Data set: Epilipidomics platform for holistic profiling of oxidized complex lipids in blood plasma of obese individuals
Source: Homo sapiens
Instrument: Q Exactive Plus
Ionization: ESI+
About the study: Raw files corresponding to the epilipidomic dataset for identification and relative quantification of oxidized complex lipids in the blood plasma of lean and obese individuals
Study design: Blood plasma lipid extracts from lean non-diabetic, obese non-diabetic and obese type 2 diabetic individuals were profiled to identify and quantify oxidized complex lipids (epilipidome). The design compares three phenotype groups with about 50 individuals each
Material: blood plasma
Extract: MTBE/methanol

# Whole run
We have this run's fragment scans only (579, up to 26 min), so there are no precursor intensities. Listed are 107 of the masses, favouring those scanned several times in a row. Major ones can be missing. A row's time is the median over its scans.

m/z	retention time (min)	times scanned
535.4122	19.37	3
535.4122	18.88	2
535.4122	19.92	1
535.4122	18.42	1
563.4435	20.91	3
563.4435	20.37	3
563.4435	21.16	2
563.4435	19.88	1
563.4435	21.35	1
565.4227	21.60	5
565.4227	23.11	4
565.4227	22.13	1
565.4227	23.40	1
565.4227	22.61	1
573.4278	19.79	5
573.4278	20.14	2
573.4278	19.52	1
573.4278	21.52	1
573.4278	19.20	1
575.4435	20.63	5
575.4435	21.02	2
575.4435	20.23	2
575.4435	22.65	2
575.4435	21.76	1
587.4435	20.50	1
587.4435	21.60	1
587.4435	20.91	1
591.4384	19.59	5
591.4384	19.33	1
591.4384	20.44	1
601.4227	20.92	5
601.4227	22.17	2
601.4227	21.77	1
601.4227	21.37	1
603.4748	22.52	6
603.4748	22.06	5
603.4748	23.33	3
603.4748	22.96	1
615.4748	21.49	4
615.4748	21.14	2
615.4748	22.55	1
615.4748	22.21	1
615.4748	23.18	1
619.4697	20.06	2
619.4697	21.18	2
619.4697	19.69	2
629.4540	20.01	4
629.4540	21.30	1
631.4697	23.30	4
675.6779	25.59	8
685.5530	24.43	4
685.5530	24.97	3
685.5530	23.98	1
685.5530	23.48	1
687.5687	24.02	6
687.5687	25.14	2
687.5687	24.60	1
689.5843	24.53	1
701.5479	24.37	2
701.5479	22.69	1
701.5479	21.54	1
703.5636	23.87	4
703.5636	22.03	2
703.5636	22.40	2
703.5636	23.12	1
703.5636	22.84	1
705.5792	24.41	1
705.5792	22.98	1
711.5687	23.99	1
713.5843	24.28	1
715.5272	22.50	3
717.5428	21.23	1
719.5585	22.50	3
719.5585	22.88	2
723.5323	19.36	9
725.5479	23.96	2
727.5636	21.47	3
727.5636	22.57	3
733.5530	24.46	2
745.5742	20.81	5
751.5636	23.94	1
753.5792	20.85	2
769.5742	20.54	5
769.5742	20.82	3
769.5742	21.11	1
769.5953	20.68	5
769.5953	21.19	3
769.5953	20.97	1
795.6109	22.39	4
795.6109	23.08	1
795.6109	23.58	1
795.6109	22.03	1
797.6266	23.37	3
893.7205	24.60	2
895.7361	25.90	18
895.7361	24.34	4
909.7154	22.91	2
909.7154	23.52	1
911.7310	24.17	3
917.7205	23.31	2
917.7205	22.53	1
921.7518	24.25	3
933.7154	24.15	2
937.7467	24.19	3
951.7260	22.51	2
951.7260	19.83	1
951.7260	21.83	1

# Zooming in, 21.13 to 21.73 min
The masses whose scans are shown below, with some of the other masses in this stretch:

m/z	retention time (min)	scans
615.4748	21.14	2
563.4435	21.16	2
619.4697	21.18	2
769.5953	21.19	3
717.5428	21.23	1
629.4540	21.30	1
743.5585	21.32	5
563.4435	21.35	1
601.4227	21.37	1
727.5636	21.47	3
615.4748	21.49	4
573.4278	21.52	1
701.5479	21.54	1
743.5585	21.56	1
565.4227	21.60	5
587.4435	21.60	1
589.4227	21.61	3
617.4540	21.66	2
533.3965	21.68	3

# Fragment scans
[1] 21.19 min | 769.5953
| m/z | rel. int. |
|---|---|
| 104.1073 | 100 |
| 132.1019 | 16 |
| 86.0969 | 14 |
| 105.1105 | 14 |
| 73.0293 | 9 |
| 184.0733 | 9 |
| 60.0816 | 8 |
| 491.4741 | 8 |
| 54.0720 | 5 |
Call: Small ions: 104.1073 C5H14NO+, 86.0969 C5H12N+. Often a marker: 104.1073 (choline); isomers are possible. Formula: undetermined. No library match.

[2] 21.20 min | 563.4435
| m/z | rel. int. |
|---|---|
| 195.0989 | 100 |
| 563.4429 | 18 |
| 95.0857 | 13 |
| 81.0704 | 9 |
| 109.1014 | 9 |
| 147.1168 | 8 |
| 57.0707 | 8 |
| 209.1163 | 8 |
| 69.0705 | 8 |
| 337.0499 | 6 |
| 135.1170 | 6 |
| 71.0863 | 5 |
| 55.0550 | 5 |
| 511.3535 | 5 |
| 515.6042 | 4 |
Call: Tentative composition C36H60NaO3+.

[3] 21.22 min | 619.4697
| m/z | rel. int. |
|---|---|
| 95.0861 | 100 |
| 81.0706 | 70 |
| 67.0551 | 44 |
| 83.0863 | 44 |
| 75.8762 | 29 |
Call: Tentative composition C41H63O4+. This scan alone may not settle the call.
Peak assignments:
  67.0551 C5H7+
  81.0706 C6H9+
  83.0863 C6H11+
  95.0861 C7H11+

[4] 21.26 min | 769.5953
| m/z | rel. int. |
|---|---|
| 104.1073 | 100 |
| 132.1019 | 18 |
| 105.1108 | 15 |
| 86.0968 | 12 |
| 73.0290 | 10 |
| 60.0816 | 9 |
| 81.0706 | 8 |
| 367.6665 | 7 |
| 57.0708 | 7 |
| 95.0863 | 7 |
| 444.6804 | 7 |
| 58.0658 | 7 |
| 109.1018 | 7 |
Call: Small ions: 109.1018 C8H13+, 104.1073 C5H14NO+, 95.0863 C7H11+, 86.0968 C5H12N+, 81.0706 C6H9+, 73.0290 C3H5O2+, 58.0658 C3H8N+. Often a marker: 104.1073 (choline); isomers are possible. Formula: undetermined. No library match.

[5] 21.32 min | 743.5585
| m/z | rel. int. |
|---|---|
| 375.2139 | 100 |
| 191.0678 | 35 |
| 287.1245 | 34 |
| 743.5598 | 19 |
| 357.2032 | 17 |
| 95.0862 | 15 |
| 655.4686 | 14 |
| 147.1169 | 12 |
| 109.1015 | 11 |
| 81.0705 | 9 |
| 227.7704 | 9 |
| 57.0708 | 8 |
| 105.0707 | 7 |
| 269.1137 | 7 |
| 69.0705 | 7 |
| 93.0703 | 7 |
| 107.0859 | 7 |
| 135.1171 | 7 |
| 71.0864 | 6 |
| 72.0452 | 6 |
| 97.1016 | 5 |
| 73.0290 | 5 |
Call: Tentative composition C47H76NaO5+.

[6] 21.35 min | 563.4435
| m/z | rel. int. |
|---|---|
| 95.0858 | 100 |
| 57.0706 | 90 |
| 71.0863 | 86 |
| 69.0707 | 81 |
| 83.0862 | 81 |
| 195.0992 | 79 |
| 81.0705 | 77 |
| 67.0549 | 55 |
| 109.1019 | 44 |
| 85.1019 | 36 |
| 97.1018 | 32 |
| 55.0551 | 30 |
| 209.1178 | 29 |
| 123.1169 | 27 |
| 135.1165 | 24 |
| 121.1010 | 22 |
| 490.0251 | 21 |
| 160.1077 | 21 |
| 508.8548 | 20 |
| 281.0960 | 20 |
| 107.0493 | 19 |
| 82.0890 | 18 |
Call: Likely formula C36H60O3 ([M+Na]+, ion C36H60NaO3+). This scan alone may not settle the call.
Candidates for C36H60O3 [M+Na]+, with the chance of each:
  CC(=O)CCCCCCC(=O)OC1CCC2(C)C(=CCC3C2CCC2(C)C(C(C)CCCC(C)C)CCC32)C1 (12%)
  CC(C)CCCC(C)C1CCC2C3CC=C4CC(OC(=O)CCCCCCCC=O)CCC4(C)C3CCC12C (11%)
  something else (77%)
Peak assignments:
  55.0551 C4H7+
  57.0706 C4H9+
  67.0549 C5H7+
  69.0707 C5H9+
  71.0863 C5H11+
  81.0705 C6H9+
  83.0862 C6H11+
  85.1019 C6H13+
  95.0858 C7H11+
  97.1018 C7H13+
  107.0493 C7H7O+
  109.1019 C8H13+
  121.1010 C9H13+
  123.1169 C9H15+
  135.1165 C10H15+
  195.0992 C9H16NaO3+
  209.1178 C12H17O3+

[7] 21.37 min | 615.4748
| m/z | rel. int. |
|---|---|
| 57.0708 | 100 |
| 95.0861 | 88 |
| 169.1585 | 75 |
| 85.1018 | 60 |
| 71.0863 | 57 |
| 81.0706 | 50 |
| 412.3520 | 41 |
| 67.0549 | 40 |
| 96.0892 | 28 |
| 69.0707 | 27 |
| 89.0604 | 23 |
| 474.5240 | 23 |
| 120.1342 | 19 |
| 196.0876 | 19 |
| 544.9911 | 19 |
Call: Small ions: 95.0861 C7H11+, 89.0604 C4H9O2+, 85.1018 C6H13+, 81.0706 C6H9+, 71.0863 C5H11+, 67.0549 C5H7+. Often a marker: 89.0604 (polyethylene glycol unit); isomers are possible. Formula: undetermined. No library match.

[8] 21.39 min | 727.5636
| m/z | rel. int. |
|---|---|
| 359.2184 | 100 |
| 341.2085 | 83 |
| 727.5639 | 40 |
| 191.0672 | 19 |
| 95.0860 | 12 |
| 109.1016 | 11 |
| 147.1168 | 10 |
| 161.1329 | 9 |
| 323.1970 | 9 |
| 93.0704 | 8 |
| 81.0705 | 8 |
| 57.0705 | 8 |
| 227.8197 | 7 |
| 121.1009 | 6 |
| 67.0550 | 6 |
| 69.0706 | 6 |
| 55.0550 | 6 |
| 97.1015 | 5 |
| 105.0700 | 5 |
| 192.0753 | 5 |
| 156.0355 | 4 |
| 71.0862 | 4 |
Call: Tentative composition C47H76NaO4+.

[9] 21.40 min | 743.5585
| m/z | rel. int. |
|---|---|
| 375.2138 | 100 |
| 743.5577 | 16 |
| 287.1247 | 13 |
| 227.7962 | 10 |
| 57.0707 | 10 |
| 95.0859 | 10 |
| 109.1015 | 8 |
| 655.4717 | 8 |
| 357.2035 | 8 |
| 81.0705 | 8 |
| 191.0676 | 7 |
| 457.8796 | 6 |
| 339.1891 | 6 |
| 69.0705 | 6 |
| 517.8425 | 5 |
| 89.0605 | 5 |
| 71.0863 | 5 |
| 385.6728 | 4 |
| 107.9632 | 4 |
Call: Tentative composition C47H76NaO5+.

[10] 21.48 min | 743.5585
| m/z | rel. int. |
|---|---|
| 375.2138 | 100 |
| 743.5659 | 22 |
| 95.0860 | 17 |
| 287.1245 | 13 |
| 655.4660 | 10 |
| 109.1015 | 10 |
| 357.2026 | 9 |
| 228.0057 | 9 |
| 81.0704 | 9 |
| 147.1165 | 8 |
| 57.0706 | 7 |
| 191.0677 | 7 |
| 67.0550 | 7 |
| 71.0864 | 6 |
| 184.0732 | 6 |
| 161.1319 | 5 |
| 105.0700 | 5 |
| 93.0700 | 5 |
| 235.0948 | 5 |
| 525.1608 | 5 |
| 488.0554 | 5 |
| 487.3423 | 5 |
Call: Tentative composition C47H76NaO5+.

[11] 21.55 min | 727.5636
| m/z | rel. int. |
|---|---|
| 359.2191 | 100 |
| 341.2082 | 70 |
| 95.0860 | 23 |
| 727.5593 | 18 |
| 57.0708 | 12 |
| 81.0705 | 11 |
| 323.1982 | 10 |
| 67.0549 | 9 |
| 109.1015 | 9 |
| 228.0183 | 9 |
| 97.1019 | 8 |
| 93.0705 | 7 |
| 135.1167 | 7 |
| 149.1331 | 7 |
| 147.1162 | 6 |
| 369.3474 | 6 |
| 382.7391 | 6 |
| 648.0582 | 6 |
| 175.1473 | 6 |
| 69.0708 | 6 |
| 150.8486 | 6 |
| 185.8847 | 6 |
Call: Tentative composition C47H76NaO4+.

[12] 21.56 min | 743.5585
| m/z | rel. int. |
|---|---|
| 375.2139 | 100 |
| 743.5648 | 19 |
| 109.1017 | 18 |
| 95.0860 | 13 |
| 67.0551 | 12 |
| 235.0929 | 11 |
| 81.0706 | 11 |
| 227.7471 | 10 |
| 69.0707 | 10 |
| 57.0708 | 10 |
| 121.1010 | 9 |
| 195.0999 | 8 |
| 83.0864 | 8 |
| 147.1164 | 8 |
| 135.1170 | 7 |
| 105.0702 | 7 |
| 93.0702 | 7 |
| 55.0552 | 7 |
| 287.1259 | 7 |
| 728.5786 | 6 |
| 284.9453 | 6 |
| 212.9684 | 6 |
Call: Small ions: 135.1170 C10H15+, 109.1017 C8H13+, 105.0702 C8H9+, 95.0860 C7H11+, 93.0702 C7H9+, 81.0706 C6H9+. Formula: undetermined. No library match.

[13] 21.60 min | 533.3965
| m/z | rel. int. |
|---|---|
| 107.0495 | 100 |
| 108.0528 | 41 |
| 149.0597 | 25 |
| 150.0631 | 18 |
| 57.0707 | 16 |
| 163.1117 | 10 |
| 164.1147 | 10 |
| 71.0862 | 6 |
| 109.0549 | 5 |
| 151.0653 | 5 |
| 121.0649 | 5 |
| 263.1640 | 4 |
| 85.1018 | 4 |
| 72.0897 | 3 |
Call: Small ions: 107.0495 C7H7O+, 71.0862 C5H11+. Formula: undetermined. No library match.

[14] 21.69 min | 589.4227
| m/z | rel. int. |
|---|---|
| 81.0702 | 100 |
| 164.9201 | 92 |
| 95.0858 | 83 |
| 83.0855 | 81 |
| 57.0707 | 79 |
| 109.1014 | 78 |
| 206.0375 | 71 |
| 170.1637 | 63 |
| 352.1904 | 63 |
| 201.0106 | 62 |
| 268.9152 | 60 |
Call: Likely formula C32H63O8P ([M+H-H2O]+, ion C32H62O7P+). This scan alone may not settle the call.
Peak assignments:
  57.0707 C4H9+
  81.0702 C6H9+
  83.0855 C6H11+
  95.0858 C7H11+
  109.1014 C8H13+

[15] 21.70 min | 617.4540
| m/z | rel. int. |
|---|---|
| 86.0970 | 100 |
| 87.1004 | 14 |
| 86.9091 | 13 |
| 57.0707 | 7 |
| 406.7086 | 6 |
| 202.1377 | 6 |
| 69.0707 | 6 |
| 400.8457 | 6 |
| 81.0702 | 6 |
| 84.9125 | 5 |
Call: Small ions: 86.0970 C5H12N+, 81.0702 C6H9+. Often a marker: 86.0970 (leucine or isoleucine immonium); isomers are possible. Formula: undetermined. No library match.

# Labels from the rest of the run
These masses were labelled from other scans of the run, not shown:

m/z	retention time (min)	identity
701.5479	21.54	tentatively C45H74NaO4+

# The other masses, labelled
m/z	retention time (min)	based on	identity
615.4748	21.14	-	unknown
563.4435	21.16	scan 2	tentatively C36H60NaO3+
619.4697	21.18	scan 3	tentatively C41H63O4+
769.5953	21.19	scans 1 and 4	unknown
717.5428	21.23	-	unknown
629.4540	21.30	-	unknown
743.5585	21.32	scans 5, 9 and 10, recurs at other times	tentatively C47H76NaO5+ (perhaps background, or a peak's tail)
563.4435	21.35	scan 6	probably C36H60O3 [M+Na]+
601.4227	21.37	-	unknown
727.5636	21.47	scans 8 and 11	tentatively C47H76NaO4+
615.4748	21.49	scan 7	unknown
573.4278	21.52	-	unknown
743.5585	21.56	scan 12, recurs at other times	unknown (perhaps background, or a peak's tail)
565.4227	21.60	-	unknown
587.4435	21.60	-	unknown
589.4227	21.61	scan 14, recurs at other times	probably C32H63O8P [M+H-H2O]+ (perhaps background, or a peak's tail)
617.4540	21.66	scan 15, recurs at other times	unknown (perhaps background, or a peak's tail)
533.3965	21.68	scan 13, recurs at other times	unknown (perhaps background, or a peak's tail)